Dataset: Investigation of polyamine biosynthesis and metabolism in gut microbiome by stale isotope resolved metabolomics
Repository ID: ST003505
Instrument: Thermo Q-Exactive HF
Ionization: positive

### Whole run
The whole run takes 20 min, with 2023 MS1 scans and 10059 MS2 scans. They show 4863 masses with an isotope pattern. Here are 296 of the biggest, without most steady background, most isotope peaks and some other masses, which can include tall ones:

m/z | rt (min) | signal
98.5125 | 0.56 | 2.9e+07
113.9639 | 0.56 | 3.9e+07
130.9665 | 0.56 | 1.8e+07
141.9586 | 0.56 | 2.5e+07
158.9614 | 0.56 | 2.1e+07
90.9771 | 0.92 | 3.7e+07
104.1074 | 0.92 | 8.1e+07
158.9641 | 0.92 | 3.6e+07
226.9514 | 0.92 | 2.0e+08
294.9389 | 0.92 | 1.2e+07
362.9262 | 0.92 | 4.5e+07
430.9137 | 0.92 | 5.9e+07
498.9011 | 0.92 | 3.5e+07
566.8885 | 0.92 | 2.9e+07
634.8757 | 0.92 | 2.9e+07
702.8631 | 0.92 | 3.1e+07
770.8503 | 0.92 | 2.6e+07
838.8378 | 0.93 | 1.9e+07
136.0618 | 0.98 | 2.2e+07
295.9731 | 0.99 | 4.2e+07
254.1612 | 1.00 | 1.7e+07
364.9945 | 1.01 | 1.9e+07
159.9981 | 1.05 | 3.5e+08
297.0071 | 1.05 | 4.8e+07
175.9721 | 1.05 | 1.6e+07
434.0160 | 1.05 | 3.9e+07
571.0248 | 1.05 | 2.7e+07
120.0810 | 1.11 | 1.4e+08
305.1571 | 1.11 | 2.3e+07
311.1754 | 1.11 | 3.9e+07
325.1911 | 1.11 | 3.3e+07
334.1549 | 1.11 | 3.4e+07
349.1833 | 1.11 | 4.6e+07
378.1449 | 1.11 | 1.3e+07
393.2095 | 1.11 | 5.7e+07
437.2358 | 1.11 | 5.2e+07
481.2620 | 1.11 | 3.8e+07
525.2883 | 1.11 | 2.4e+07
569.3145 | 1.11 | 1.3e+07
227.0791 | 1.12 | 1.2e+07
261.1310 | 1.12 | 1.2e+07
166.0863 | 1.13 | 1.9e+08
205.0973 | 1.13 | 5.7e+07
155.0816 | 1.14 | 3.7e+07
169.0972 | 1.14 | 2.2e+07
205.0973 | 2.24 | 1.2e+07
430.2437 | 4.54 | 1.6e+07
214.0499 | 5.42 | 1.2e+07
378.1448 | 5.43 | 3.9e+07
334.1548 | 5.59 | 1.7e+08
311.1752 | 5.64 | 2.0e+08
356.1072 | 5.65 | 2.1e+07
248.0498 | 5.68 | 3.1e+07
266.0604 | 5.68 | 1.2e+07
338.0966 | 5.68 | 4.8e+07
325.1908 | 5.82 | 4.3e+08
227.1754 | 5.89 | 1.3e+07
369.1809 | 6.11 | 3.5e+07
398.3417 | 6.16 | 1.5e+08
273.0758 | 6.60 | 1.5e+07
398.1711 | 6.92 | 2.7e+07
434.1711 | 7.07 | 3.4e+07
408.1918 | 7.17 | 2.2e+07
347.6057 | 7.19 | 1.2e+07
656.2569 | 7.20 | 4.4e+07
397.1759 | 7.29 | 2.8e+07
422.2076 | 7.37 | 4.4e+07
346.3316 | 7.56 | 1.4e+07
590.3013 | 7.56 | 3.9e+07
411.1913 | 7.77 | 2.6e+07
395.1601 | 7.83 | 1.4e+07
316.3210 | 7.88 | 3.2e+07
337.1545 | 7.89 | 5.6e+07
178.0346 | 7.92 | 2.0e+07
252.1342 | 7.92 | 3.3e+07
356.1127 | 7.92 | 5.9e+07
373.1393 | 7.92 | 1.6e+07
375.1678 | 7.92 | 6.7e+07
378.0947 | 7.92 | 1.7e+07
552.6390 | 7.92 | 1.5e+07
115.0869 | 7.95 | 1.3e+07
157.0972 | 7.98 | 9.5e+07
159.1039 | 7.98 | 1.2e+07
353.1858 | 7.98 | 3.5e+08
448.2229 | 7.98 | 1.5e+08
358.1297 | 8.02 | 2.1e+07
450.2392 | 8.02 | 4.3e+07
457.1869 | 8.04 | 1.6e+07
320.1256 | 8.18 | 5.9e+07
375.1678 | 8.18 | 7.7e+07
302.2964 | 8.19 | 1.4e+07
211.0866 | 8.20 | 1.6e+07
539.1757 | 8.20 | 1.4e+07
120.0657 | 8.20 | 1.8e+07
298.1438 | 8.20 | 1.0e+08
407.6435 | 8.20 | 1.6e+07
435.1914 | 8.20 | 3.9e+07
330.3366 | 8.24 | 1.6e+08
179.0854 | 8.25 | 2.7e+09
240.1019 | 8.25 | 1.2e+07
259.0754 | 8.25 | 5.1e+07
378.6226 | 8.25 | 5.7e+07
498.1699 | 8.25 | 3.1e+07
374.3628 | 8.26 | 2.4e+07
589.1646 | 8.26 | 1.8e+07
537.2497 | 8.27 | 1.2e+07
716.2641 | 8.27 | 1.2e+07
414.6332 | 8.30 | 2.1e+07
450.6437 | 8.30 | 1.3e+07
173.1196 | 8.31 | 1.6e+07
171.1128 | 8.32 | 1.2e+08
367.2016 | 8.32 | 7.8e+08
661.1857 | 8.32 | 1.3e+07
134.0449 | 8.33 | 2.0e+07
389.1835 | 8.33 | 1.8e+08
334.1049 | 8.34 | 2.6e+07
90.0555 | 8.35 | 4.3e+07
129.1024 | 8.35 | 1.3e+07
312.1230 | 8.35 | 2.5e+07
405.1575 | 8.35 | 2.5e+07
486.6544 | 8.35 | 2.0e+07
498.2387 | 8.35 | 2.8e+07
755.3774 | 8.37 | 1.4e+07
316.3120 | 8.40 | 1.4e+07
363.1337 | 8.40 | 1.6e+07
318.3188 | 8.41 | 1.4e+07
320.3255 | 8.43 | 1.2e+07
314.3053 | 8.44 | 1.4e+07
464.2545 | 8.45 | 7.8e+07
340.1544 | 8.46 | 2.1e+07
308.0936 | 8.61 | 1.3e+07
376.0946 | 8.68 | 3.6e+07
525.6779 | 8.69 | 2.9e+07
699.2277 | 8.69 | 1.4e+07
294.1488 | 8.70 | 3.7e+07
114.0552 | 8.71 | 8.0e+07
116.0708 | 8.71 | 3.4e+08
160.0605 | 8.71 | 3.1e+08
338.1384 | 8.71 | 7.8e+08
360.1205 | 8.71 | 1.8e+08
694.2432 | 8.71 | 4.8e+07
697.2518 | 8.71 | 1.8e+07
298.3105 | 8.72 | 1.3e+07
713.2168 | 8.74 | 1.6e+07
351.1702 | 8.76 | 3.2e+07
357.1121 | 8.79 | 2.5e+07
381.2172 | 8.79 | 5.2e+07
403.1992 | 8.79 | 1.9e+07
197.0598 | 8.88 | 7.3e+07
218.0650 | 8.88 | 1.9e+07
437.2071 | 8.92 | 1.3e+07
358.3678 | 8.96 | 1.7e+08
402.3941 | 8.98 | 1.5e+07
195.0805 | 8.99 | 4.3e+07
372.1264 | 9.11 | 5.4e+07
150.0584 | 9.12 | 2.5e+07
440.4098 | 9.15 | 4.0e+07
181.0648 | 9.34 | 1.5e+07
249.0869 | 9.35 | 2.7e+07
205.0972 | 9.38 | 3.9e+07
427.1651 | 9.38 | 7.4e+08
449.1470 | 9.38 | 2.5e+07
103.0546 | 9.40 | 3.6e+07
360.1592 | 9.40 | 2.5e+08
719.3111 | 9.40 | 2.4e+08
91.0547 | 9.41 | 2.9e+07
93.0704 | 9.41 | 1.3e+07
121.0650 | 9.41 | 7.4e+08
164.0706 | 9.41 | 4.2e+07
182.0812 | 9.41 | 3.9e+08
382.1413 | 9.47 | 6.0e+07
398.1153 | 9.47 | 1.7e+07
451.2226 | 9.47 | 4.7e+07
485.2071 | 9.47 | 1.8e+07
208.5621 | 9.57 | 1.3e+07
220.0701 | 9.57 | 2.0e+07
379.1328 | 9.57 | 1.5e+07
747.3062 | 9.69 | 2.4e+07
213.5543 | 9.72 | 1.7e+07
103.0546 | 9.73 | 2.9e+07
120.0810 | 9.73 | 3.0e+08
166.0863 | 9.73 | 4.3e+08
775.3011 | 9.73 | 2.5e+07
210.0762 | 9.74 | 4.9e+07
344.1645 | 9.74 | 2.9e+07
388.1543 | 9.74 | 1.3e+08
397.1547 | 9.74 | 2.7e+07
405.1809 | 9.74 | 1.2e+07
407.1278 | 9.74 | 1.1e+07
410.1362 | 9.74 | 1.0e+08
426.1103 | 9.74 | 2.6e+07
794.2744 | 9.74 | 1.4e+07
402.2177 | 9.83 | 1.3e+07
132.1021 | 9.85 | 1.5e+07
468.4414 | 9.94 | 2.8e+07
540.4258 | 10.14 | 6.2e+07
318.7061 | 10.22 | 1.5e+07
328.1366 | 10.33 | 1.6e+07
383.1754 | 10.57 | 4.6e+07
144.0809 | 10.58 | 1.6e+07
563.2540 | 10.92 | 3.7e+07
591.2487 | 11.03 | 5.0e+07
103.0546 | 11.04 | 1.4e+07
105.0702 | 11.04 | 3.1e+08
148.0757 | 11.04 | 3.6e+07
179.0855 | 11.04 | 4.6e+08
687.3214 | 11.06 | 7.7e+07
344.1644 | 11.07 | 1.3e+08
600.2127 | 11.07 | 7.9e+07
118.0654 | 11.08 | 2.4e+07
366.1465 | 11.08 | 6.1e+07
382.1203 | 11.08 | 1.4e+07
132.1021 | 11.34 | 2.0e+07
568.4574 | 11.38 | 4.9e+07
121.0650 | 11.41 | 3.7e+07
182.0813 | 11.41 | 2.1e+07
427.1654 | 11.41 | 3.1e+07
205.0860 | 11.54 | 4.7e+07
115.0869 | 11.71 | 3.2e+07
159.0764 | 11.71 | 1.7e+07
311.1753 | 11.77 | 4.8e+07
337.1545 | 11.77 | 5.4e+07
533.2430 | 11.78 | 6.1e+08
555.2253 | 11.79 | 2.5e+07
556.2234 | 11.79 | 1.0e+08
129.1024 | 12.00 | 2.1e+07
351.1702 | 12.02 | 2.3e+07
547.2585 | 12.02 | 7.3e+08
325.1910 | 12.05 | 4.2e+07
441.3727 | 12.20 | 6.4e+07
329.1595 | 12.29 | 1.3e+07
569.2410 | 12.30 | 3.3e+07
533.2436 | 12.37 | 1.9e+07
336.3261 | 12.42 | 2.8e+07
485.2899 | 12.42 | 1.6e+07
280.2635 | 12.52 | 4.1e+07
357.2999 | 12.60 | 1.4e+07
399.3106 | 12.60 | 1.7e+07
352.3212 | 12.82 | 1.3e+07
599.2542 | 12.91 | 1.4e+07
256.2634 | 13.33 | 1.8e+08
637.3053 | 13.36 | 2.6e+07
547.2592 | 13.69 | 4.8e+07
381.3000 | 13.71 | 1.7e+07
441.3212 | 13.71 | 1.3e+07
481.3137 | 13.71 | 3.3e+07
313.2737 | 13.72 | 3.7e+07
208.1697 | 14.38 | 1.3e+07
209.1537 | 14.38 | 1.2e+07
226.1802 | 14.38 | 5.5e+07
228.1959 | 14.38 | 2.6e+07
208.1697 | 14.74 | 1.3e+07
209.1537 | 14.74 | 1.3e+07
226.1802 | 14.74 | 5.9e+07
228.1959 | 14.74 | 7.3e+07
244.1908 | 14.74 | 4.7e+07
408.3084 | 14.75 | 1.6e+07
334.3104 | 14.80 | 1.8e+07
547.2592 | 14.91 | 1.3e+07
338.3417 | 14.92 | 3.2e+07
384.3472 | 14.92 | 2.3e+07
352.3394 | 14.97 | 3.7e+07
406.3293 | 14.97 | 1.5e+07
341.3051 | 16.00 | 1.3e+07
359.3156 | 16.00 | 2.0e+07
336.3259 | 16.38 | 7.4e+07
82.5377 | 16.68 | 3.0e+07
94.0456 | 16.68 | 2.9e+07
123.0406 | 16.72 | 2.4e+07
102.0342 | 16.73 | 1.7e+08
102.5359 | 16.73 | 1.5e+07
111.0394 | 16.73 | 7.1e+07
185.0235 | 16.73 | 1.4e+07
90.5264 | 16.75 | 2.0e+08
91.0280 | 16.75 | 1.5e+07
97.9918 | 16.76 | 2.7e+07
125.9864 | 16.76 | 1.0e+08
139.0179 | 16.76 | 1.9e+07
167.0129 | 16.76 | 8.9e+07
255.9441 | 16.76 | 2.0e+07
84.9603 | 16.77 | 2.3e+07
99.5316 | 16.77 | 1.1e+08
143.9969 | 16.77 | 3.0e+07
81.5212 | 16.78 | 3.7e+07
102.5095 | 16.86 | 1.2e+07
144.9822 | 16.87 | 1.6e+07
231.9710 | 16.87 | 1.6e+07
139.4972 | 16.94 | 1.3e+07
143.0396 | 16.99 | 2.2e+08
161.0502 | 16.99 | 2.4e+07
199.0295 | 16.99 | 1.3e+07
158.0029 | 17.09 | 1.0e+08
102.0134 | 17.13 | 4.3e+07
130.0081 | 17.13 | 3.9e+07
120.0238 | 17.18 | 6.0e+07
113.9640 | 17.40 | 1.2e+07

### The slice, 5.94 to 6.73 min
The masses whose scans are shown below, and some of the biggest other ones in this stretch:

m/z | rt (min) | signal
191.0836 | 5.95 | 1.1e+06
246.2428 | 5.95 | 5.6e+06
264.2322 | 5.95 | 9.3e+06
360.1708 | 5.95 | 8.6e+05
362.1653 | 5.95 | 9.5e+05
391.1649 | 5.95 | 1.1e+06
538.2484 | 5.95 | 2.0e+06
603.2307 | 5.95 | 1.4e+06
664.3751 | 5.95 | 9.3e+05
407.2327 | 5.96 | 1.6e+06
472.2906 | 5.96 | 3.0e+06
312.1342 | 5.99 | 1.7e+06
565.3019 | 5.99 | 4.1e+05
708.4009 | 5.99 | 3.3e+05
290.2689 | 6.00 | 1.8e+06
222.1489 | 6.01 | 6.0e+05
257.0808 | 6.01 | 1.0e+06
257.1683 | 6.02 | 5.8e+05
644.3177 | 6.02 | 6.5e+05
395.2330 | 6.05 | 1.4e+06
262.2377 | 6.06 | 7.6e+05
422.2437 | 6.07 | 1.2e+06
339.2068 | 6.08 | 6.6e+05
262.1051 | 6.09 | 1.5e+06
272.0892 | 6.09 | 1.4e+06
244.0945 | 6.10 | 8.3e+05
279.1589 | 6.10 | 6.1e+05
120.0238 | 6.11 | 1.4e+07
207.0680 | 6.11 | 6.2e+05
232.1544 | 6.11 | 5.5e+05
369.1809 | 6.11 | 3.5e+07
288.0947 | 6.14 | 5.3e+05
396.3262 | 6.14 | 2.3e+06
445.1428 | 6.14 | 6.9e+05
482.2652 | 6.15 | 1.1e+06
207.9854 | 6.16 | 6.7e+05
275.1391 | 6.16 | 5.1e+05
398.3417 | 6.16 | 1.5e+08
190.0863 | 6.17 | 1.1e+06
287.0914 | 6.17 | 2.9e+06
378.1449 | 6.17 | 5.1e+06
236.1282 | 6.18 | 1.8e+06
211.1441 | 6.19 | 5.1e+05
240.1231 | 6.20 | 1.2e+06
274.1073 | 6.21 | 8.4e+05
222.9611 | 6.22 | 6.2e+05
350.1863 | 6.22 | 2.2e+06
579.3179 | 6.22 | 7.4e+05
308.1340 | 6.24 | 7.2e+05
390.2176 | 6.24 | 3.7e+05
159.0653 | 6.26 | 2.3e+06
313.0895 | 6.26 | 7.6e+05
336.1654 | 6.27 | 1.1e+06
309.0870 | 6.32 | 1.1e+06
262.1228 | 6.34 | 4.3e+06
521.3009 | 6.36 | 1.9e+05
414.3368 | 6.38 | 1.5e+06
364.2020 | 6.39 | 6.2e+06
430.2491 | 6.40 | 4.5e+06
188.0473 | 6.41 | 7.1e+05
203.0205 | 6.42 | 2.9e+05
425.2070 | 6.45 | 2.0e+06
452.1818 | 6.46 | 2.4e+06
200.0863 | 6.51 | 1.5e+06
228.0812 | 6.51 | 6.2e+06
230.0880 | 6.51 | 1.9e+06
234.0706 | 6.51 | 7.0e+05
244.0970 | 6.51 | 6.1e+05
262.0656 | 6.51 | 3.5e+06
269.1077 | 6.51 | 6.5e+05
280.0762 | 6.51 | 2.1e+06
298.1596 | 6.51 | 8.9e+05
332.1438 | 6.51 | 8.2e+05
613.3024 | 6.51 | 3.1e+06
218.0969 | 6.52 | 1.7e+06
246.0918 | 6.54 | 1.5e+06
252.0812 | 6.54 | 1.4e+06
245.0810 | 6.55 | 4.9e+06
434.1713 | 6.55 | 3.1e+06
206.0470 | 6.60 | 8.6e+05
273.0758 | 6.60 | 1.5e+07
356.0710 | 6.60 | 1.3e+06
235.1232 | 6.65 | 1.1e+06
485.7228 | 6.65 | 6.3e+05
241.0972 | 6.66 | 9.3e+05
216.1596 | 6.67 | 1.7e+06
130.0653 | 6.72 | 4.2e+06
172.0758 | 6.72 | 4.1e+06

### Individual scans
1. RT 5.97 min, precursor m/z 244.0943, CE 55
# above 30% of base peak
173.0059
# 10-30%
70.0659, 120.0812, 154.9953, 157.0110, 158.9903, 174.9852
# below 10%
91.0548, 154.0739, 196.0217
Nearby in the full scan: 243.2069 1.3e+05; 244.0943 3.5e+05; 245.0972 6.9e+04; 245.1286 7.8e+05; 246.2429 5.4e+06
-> The ion is C12H15NNaO3+. This ion alone may not settle the call. Some main peaks are unassigned, so the spectrum may be mixed.

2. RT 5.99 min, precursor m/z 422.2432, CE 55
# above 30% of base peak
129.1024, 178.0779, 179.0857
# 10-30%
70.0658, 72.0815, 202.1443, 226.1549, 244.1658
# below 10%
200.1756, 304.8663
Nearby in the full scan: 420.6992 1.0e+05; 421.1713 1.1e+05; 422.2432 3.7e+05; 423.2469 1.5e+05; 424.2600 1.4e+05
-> Low-mass fragments fit 129.1024 C6H13N2O+, 70.0658 C4H8N+.

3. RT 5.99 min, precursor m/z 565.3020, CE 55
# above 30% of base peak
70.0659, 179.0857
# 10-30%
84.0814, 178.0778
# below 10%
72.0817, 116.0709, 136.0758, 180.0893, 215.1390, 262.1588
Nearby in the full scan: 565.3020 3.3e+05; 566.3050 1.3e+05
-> Low-mass fragments fit 116.0709 C5H10NO2+, 84.0814 C5H10N+. Commonly read as 84.0814 (lysine or pipecolate immonium), though other structures fit.

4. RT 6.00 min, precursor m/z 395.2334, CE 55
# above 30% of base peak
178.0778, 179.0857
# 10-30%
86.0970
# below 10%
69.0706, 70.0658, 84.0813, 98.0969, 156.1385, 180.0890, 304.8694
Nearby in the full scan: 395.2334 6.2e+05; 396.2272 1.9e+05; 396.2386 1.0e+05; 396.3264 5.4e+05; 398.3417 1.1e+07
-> The ion is C24H31N2O3+. Estimated probability 0.94. Likely class: Fluorenes.
Annotated peaks:
  179.0857: C14H11+
  178.0778: C14H10+•
  86.0970: C5H12N+

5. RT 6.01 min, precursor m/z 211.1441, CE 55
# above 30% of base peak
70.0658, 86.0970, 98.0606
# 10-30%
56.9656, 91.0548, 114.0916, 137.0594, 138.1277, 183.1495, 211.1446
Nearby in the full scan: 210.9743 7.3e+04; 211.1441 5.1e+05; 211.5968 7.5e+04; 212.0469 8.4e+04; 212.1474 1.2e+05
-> [M+H]+ of C11H18N2O2. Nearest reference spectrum Cyclo(proline-leucine), CC(C)CC1NC(=O)C2CCCN2C1=O; the fit is partial, so an isomer is as likely.
Annotated peaks:
  211.1446: C11H19N2O2+ (precursor)
  183.1495: C10H19N2O+ (CO lost)
  138.1277: C9H16N+ (C2H3NO2 lost)
  114.0916: C6H12NO+ (C5H7NO lost)
  98.0606: C5H8NO+
  86.0970: C5H12N+
  70.0658: C4H8N+

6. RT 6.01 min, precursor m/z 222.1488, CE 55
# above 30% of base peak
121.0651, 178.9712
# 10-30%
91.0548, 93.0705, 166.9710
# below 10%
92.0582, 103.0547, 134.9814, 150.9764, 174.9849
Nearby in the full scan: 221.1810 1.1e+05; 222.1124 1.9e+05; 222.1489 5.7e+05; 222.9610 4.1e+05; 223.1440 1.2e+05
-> The ion is C13H20NO2+. Estimated probability 0.95.
Annotated peaks:
  121.0651: C8H9O+
  103.0547: C8H7+
  93.0705: C7H9+
  91.0548: C7H7+

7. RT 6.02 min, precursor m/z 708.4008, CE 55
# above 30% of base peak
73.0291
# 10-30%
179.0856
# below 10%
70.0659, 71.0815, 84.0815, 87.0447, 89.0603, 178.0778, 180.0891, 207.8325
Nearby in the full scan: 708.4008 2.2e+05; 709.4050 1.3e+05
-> Low-mass fragments fit 89.0603 C4H9O2+, 73.0291 C3H5O2+.

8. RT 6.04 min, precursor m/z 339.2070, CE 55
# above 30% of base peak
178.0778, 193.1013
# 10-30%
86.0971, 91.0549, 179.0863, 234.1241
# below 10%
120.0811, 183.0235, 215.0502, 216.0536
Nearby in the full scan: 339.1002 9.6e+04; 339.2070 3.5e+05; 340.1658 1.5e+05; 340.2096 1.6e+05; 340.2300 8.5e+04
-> The ion is C21H27N2O2+. Estimated probability 0.99.
Annotated peaks:
  193.1013: C15H13+
  179.0863: C14H11+
  178.0778: C14H10+•
  120.0811: C8H10N+
  91.0549: C7H7+
  86.0971: C5H12N+

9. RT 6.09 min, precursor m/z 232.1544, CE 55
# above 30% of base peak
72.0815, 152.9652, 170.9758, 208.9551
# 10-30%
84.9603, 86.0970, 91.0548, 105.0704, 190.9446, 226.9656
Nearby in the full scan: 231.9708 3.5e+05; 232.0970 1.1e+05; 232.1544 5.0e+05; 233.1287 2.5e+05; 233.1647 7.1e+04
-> Ion formula probably C11H22NO4+. Some main peaks are unassigned, so the spectrum may be mixed.

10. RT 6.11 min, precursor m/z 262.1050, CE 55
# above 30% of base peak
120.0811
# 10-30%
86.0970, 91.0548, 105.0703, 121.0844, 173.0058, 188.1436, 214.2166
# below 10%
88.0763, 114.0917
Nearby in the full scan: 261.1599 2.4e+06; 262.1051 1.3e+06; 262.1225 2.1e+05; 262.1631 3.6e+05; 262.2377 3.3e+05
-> Ion C12H17NNaO4+, likely [M+Na]+ of C12H17NO4; structure open. This ion alone may not settle the call. Estimated probability 0.91.
Annotated peaks:
  120.0811: C8H10N+
  114.0917: C6H12NO+
  105.0703: C8H9+
  91.0548: C7H7+
  88.0763: C4H10NO+
  86.0970: C5H12N+

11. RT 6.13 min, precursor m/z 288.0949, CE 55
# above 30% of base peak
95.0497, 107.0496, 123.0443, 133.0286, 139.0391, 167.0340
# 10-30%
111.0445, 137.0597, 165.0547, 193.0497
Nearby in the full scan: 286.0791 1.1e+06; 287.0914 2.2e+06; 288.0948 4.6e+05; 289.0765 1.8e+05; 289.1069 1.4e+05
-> Low-mass fragments fit 139.0391 C7H7O3+, 123.0443 C7H7O2+, 111.0445 C6H7O2+, 107.0496 C7H7O+, 95.0497 C6H7O+.

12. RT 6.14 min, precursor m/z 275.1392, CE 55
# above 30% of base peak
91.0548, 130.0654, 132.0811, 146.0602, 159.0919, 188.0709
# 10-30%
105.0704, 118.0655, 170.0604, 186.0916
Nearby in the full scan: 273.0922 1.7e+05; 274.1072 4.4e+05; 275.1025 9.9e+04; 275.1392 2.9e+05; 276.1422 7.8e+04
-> Ion C15H19N2O3+, likely [M+H]+ of C15H18N2O3; structure open. Estimated probability 0.93.
Annotated peaks:
  188.0709: C11H10NO2+ (C4H9NO lost)
  186.0916: C12H12NO+ (C3H7NO2 lost)
  170.0604: C11H8NO+
  159.0919: C10H11N2+
  146.0602: C9H8NO+
  132.0811: C9H10N+
  130.0654: C9H8N+
  118.0655: C8H8N+
  105.0704: C8H9+
  91.0548: C7H7+
Possible structures for C15H18N2O3 [M+H]+ (probability):
  C4:0 N-Acyl Tryptophan, CCCC(=O)NC(Cc1c[nH]c2ccccc12)C(=O)O (in silico): 7%
  3-(1H-indol-3-yl)-2-(2-methylpropanamido)propanoic acid, CC(C)C(=O)NC(Cc1c[nH]c2ccccc12)C(=O)O: 5%
  not listed: 88%

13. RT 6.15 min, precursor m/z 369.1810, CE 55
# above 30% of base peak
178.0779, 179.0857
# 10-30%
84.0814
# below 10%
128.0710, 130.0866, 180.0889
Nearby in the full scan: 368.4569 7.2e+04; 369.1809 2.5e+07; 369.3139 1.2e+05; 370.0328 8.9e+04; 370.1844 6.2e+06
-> Ion C21H25N2O4+, likely [M+H]+ of C21H24N2O4; structure open. Estimated probability 0.72.
Annotated peaks:
  179.0857: C14H11+
  178.0779: C14H10+•
  84.0814: C5H10N+

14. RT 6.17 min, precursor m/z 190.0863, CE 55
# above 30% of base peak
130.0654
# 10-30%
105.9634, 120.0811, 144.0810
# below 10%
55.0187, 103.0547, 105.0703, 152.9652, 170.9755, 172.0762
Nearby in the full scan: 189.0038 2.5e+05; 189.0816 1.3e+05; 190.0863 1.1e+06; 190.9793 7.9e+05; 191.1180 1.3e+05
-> Ion C11H12NO2+, likely [M+H]+ of C11H11NO2; structure open. Estimated probability 0.91.
Annotated peaks:
  172.0762: C11H10NO+ (H2O lost)
  144.0810: C10H10N+ (CH2O2 lost)
  130.0654: C9H8N+ (C2H4O2 lost)
  120.0811: C8H10N+ (C3H2O2 lost)
  105.0703: C8H9+ (C3H3NO2 lost)
  103.0547: C8H7+ (C3H5NO2 lost)
  55.0187: C3H3O+
Possible structures for C11H11NO2 [M+H]+ (probability):
  2-hydroxy-3-(1H-indol-3-yl)propanal, O=CC(O)Cc1c[nH]c2ccccc12: 12%
  not listed: 88%

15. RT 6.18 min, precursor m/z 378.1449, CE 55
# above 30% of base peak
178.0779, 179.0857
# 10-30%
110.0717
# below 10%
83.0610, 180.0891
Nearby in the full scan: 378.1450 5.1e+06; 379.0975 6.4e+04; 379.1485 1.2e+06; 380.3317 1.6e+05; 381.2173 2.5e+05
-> Ion C21H20N3O4+, likely [M+H]+ of C21H19N3O4; structure open. Estimated probability 0.96.
Annotated peaks:
  179.0857: C14H11+
  178.0779: C14H10+•
  110.0717: C5H8N3+
Possible structures for C21H19N3O4 [M+H]+ (probability):
  O=C(NC(Cc1cnc[nH]1)C(=O)O)OCC1c2ccccc2-c2ccccc21: 55%
  NC(Cc1cnc[nH]1)(C(=O)O)C(=O)OCC1c2ccccc2-c2ccccc21: 4%
  O=C(NC(Cc1ccn[nH]1)C(=O)O)OCC1c2ccccc2-c2ccccc21: 4%
  O=C(NC(Cn1cccn1)C(=O)O)OCC1c2ccccc2-c2ccccc21: 3%
  not listed: 34%

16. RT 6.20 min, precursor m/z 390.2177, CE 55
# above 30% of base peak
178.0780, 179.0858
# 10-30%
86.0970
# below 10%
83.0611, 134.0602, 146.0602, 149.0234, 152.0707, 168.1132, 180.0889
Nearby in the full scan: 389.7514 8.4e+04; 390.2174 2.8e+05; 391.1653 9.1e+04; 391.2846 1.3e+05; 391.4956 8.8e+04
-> Formula candidates: C24H28N3O2+, score 0.89. Top candidate: [M+H]+ of C24H27N3O2. Under C24H28N3O2+: fragment formulas: 179.0858 C14H11+, 168.1132 C8H14N3O+, 146.0602 C9H8NO+, 86.0970 C5H12N+, 83.0611 C4H7N2+.

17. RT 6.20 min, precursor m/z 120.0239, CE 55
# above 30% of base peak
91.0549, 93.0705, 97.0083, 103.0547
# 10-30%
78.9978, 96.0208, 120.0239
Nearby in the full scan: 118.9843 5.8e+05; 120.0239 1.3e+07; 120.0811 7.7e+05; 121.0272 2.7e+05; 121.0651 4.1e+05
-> Not annotated.

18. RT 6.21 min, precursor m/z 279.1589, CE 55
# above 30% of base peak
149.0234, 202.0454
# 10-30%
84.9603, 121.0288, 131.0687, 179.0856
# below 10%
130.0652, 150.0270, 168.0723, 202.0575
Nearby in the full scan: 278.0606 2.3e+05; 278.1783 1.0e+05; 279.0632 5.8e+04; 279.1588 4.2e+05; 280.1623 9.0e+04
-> The ion is C16H23O4+. Estimated probability 0.95.
Annotated peaks:
  179.0856: C14H11+
  149.0234: C8H5O3+
  121.0288: C7H5O2+
Possible structures for C16H22O4 [M+H]+ (probability):
  Dibutyl phthalate, CCCCOC(=O)c1ccccc1C(=O)OCCCC: 39%
  Diisobutyl phthalate, CC(C)COC(=O)c1ccccc1C(=O)OCC(C)C: 3%
  not listed: 58%

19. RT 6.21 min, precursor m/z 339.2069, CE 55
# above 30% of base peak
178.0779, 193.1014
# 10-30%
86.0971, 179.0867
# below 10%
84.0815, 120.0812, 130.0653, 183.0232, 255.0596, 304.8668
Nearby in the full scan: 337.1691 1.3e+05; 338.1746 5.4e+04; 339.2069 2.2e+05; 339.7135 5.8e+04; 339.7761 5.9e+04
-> The ion is C21H27N2O2+. Estimated probability 0.99.
Annotated peaks:
  193.1014: C15H13+
  179.0867: C14H11+
  178.0779: C14H10+•
  130.0653: C9H8N+
  120.0812: C8H10N+
  86.0971: C5H12N+
  84.0815: C5H10N+

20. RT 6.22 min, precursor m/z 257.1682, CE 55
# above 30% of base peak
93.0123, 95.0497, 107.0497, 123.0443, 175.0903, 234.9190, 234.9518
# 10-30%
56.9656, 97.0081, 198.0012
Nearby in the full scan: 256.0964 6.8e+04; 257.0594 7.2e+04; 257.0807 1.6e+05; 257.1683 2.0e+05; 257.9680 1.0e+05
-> Low-mass fragments fit 95.0497 C6H7O+. The spectrum may be mixed.

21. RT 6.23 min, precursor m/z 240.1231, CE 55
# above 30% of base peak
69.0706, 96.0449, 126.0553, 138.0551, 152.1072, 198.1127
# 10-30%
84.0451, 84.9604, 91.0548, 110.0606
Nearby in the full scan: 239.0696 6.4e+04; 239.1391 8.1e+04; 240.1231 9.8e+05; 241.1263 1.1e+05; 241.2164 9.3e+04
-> Ion C12H18NO4+, likely [M+H]+ of C12H17NO4; structure open. Estimated probability 0.96.
Annotated peaks:
  198.1127: C10H16NO3+ (C2H2O lost)
  152.1072: C9H14NO+ (C3H4O3 lost)
  138.0551: C7H8NO2+
  126.0553: C6H8NO2+
  110.0606: C6H8NO+
  96.0449: C5H6NO+
  91.0548: C7H7+
  84.0451: C4H6NO+
  69.0706: C5H9+

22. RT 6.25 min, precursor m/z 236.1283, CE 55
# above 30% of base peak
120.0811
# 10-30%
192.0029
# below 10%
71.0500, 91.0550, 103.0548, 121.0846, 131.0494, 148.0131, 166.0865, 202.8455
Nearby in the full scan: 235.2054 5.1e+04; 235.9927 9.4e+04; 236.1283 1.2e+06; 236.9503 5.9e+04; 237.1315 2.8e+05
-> [M+H]+ of C13H17NO3. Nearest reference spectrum Phe-C4:0, CCCC(=O)NC(Cc1ccccc1)C(=O)O; the fit is partial, so an isomer is as likely.
Annotated peaks:
  166.0865: C9H12NO2+ (C4H6O lost)
  131.0494: C9H7O+
  120.0811: C8H10N+
  103.0548: C8H7+
  71.0500: C4H7O+

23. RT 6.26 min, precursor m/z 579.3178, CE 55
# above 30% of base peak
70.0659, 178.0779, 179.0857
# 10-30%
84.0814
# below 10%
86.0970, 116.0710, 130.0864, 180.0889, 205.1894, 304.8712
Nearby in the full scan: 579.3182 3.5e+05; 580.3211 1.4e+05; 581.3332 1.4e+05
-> The ion is C32H43N4O6+. Estimated probability 0.93.
Annotated peaks:
  179.0857: C14H11+
  178.0779: C14H10+•
  86.0970: C5H12N+
  84.0814: C5H10N+
  70.0659: C4H8N+

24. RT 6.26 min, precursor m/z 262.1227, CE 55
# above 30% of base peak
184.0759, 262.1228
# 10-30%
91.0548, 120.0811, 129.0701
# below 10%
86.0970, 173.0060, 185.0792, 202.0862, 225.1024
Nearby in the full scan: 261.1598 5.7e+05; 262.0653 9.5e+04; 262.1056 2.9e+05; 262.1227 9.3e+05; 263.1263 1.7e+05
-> Level 4: C18H15NO | [M+H]+.
Annotated peaks:
  262.1228: C18H16NO+ (precursor)
  184.0759: C12H10NO+ (C6H6 lost)
  129.0701: C10H9+
  120.0811: C8H10N+
  91.0548: C7H7+

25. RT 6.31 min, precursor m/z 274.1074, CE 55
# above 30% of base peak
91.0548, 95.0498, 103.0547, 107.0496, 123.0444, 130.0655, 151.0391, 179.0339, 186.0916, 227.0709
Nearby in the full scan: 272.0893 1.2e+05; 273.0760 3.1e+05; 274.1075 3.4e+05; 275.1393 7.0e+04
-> The ion is C15H16NO4+. Estimated probability 0.99.
Annotated peaks:
  227.0709: C14H11O3+ (CH5NO lost)
  186.0916: C12H12NO+ (C3H4O3 lost)
  179.0339: C9H7O4+ (C6H9N lost)
  151.0391: C8H7O3+
  130.0655: C9H8N+
  123.0444: C7H7O2+
  107.0496: C7H7O+
  103.0547: C8H7+
  95.0498: C6H7O+
  91.0548: C7H7+

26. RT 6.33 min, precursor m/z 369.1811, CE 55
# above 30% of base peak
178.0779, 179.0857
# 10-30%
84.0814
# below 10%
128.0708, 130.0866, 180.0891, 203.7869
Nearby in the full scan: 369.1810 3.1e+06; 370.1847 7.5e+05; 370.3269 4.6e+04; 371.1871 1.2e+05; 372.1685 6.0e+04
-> Ion C21H25N2O4+, likely [M+H]+ of C21H24N2O4; structure open. Estimated probability 0.72.
Annotated peaks:
  179.0857: C14H11+
  178.0779: C14H10+•
  84.0814: C5H10N+

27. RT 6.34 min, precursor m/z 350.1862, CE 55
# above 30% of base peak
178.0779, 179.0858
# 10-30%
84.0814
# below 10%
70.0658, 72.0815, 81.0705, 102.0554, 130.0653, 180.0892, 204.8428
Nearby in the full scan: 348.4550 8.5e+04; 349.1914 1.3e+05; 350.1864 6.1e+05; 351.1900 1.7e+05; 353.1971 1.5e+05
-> Ion C21H24N3O2+; neutral C21H23N3O2, RDBE 12; structure open.
Annotated peaks:
  179.0858: C14H11+
  178.0779: C14H10+•
  130.0653: C9H8N+
  84.0814: C5H10N+

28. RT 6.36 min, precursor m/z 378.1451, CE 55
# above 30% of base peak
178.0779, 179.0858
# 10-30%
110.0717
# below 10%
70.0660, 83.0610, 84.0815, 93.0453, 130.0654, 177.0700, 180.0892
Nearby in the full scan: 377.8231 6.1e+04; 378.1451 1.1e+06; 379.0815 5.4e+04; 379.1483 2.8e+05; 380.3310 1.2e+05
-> Ion C21H20N3O4+, likely [M+H]+ of C21H19N3O4; structure open. Estimated probability 0.96.
Annotated peaks:
  179.0858: C14H11+
  178.0779: C14H10+•
  110.0717: C5H8N3+
Possible structures for C21H19N3O4 [M+H]+ (probability):
  O=C(NC(Cc1cnc[nH]1)C(=O)O)OCC1c2ccccc2-c2ccccc21: 55%
  NC(Cc1cnc[nH]1)(C(=O)O)C(=O)OCC1c2ccccc2-c2ccccc21: 4%
  O=C(NC(Cc1ccn[nH]1)C(=O)O)OCC1c2ccccc2-c2ccccc21: 4%
  O=C(NC(Cn1cccn1)C(=O)O)OCC1c2ccccc2-c2ccccc21: 3%
  not listed: 34%

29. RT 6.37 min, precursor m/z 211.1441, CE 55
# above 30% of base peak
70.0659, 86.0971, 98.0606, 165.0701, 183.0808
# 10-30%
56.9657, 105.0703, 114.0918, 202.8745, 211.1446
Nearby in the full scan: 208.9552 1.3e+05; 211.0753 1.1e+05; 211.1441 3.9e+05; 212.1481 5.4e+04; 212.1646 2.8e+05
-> The ion is C11H19N2O2+. Estimated probability 0.99. Likely class: Carboxylic acids and derivatives.
Annotated peaks:
  211.1446: C11H19N2O2+ (precursor)
  114.0918: C6H12NO+ (C5H7NO lost)
  105.0703: C8H9+
  98.0606: C5H8NO+
  86.0971: C5H12N+
  70.0659: C4H8N+
Possible structures for C11H18N2O2 [M+H]+ (probability):
  Cyclo(proline-leucine), CC(C)CC1NC(=O)C2CCCN2C1=O: 26%
  not listed: 74%

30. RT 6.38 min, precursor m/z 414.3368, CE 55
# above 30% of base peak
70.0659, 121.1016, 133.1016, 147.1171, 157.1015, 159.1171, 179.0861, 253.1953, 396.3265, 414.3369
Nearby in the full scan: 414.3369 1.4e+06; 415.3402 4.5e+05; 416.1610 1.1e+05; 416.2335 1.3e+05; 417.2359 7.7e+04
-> C27H43NO2, seen as [M+H]+. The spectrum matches Solasodine, CC1CCC2(NC1)OC1CC3C4CC=C5CC(O)CCC5(C)C4CCC3(C)C1C2C (MSI level 2). No standard was run, so an isomer is possible.
Annotated peaks:
  414.3369: C27H44NO2+ (precursor)
  396.3265: C27H42NO+ (H2O lost)
  253.1953: C19H25+
  159.1171: C12H15+
  157.1015: C12H13+
  147.1171: C11H15+
  133.1016: C10H13+
  121.1016: C9H13+
  70.0659: C4H8N+

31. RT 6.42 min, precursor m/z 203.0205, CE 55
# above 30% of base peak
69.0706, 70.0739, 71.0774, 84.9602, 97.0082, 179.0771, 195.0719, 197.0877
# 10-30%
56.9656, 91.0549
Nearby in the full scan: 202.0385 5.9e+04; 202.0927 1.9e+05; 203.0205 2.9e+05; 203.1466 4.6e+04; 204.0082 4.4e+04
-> Unknown.

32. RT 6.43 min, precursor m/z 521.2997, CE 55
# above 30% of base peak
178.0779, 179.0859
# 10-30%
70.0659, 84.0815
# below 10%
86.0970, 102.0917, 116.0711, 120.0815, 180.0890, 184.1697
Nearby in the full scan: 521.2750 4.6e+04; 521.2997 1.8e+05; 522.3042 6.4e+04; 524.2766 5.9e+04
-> Low-mass fragments fit 116.0711 C5H10NO2+, 84.0815 C5H10N+.

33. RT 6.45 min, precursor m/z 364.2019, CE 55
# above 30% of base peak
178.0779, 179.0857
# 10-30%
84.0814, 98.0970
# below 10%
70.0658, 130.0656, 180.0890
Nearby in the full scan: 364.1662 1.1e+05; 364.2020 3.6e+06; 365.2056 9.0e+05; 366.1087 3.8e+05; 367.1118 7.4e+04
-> Ion formula probably C22H26N3O2+. Estimated probability 0.57.
Annotated peaks:
  179.0857: C14H11+
  178.0779: C14H10+•
  98.0970: C6H12N+
  84.0814: C5H10N+

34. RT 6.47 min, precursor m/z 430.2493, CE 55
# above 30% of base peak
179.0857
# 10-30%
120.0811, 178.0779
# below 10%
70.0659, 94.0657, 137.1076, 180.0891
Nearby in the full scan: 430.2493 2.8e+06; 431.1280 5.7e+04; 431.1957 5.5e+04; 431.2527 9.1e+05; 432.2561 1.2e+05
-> Formula C27H31N3O2 ([M+H]+), rings plus double bonds: 14. No structure assigned.
Annotated peaks:
  179.0857: C14H11+
  178.0779: C14H10+•
  120.0811: C8H10N+
  94.0657: C6H8N+

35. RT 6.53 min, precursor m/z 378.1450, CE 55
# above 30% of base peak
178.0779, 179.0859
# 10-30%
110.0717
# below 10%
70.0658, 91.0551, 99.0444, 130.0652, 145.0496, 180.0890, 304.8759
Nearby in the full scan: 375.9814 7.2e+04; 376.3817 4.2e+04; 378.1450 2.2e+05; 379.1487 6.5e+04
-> Ion C21H20N3O4+, likely [M+H]+ of C21H19N3O4; structure open. Estimated probability 0.93.
Annotated peaks:
  179.0859: C14H11+
  178.0779: C14H10+•
  145.0496: C6H9O4+
  130.0652: C9H8N+
  110.0717: C5H8N3+
  70.0658: C4H8N+
Possible structures for C21H19N3O4 [M+H]+ (probability):
  O=C(NC(Cc1cnc[nH]1)C(=O)O)OCC1c2ccccc2-c2ccccc21: 54%
  NC(Cc1cnc[nH]1)(C(=O)O)C(=O)OCC1c2ccccc2-c2ccccc21: 4%
  O=C(NC(Cc1ccn[nH]1)C(=O)O)OCC1c2ccccc2-c2ccccc21: 4%
  O=C(NC(Cn1cccn1)C(=O)O)OCC1c2ccccc2-c2ccccc21: 3%
  not listed: 35%

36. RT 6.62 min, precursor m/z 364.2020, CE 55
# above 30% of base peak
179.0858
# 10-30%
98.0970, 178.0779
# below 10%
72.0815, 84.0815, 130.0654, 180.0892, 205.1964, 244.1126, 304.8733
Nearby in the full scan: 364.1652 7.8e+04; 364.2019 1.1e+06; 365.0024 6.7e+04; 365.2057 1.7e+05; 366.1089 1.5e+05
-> Ion formula probably C22H26N3O2+. Estimated probability 0.57.
Annotated peaks:
  179.0858: C14H11+
  178.0779: C14H10+•
  98.0970: C6H12N+
  84.0815: C5H10N+

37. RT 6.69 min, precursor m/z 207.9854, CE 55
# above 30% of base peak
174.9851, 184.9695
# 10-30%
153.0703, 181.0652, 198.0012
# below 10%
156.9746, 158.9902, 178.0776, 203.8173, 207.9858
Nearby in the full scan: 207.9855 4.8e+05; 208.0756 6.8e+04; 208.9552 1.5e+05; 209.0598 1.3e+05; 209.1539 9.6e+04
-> Likely inorganic or metal-containing ion. Estimated probability 0.80.

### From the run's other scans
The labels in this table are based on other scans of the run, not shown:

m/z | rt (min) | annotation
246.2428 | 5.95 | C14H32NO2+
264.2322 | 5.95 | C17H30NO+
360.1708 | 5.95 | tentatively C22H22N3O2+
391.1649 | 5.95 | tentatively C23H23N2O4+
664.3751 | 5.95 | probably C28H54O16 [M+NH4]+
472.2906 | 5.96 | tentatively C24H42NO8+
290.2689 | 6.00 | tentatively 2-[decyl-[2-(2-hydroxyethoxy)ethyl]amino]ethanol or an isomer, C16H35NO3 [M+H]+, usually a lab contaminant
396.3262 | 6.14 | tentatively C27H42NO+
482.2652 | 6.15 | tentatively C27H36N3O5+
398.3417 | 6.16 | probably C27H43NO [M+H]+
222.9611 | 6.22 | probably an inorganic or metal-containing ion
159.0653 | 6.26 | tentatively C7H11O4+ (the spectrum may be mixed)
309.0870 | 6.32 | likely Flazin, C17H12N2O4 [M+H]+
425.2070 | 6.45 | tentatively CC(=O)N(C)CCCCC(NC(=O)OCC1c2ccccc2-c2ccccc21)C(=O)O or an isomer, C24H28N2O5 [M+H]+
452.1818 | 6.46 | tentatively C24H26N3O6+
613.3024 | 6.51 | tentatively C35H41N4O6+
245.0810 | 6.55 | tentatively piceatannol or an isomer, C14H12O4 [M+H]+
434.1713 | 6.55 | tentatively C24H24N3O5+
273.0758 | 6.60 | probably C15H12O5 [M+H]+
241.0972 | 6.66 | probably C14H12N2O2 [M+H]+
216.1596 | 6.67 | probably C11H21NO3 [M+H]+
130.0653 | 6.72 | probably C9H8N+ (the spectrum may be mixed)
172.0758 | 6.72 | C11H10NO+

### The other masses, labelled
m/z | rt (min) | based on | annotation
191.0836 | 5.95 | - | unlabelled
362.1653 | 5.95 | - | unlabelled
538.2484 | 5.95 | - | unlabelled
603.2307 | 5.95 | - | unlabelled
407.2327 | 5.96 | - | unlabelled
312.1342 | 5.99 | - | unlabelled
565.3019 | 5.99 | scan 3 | unlabelled
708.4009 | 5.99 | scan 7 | unlabelled
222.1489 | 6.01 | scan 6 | C13H20NO2+
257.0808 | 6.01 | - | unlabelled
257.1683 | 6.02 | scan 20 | unlabelled
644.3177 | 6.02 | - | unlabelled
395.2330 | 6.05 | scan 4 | C24H31N2O3+
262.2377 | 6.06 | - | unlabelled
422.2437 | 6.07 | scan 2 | unlabelled
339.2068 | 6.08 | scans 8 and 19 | C21H27N2O2+
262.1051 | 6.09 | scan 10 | probably C12H17NO4 [M+Na]+
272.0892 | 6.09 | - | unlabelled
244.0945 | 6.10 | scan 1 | probably C12H15NNaO3+ (the spectrum may be mixed)
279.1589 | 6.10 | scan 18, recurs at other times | C16H23O4+ (perhaps background, or a peak's tail)
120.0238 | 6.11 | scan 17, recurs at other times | unlabelled (perhaps background, or a peak's tail)
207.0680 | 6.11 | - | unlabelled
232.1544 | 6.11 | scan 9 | tentatively C11H22NO4+ (the spectrum may be mixed)
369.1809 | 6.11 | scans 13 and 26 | probably C21H24N2O4 [M+H]+
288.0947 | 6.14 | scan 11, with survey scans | probably an isotope peak of 287.0914
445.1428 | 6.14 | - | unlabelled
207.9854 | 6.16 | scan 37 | probably an inorganic or metal-containing ion
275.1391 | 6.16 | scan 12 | probably C15H18N2O3 [M+H]+
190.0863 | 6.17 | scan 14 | probably C11H11NO2 [M+H]+
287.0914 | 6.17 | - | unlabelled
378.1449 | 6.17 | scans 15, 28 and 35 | probably C21H19N3O4 [M+H]+
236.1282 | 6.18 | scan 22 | tentatively Phe-C4:0 or an isomer, C13H17NO3 [M+H]+
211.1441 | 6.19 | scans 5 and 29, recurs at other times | tentatively Cyclo(proline-leucine) or an isomer, C11H18N2O2 [M+H]+ (perhaps background, or a peak's tail)
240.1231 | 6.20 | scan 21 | probably C12H17NO4 [M+H]+
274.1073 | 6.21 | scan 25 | C15H16NO4+
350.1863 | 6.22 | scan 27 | C21H24N3O2+
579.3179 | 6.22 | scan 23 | C32H43N4O6+
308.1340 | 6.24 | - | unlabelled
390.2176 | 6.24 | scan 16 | unlabelled
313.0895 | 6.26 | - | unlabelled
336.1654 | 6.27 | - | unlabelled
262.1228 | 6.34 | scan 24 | probably C18H15NO [M+H]+
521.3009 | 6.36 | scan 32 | unlabelled
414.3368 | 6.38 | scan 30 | putatively Solasodine, C27H43NO2 [M+H]+
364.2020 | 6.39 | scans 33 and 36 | tentatively C22H26N3O2+
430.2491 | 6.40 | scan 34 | probably C27H31N3O2 [M+H]+
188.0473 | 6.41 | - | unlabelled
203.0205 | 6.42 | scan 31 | unlabelled
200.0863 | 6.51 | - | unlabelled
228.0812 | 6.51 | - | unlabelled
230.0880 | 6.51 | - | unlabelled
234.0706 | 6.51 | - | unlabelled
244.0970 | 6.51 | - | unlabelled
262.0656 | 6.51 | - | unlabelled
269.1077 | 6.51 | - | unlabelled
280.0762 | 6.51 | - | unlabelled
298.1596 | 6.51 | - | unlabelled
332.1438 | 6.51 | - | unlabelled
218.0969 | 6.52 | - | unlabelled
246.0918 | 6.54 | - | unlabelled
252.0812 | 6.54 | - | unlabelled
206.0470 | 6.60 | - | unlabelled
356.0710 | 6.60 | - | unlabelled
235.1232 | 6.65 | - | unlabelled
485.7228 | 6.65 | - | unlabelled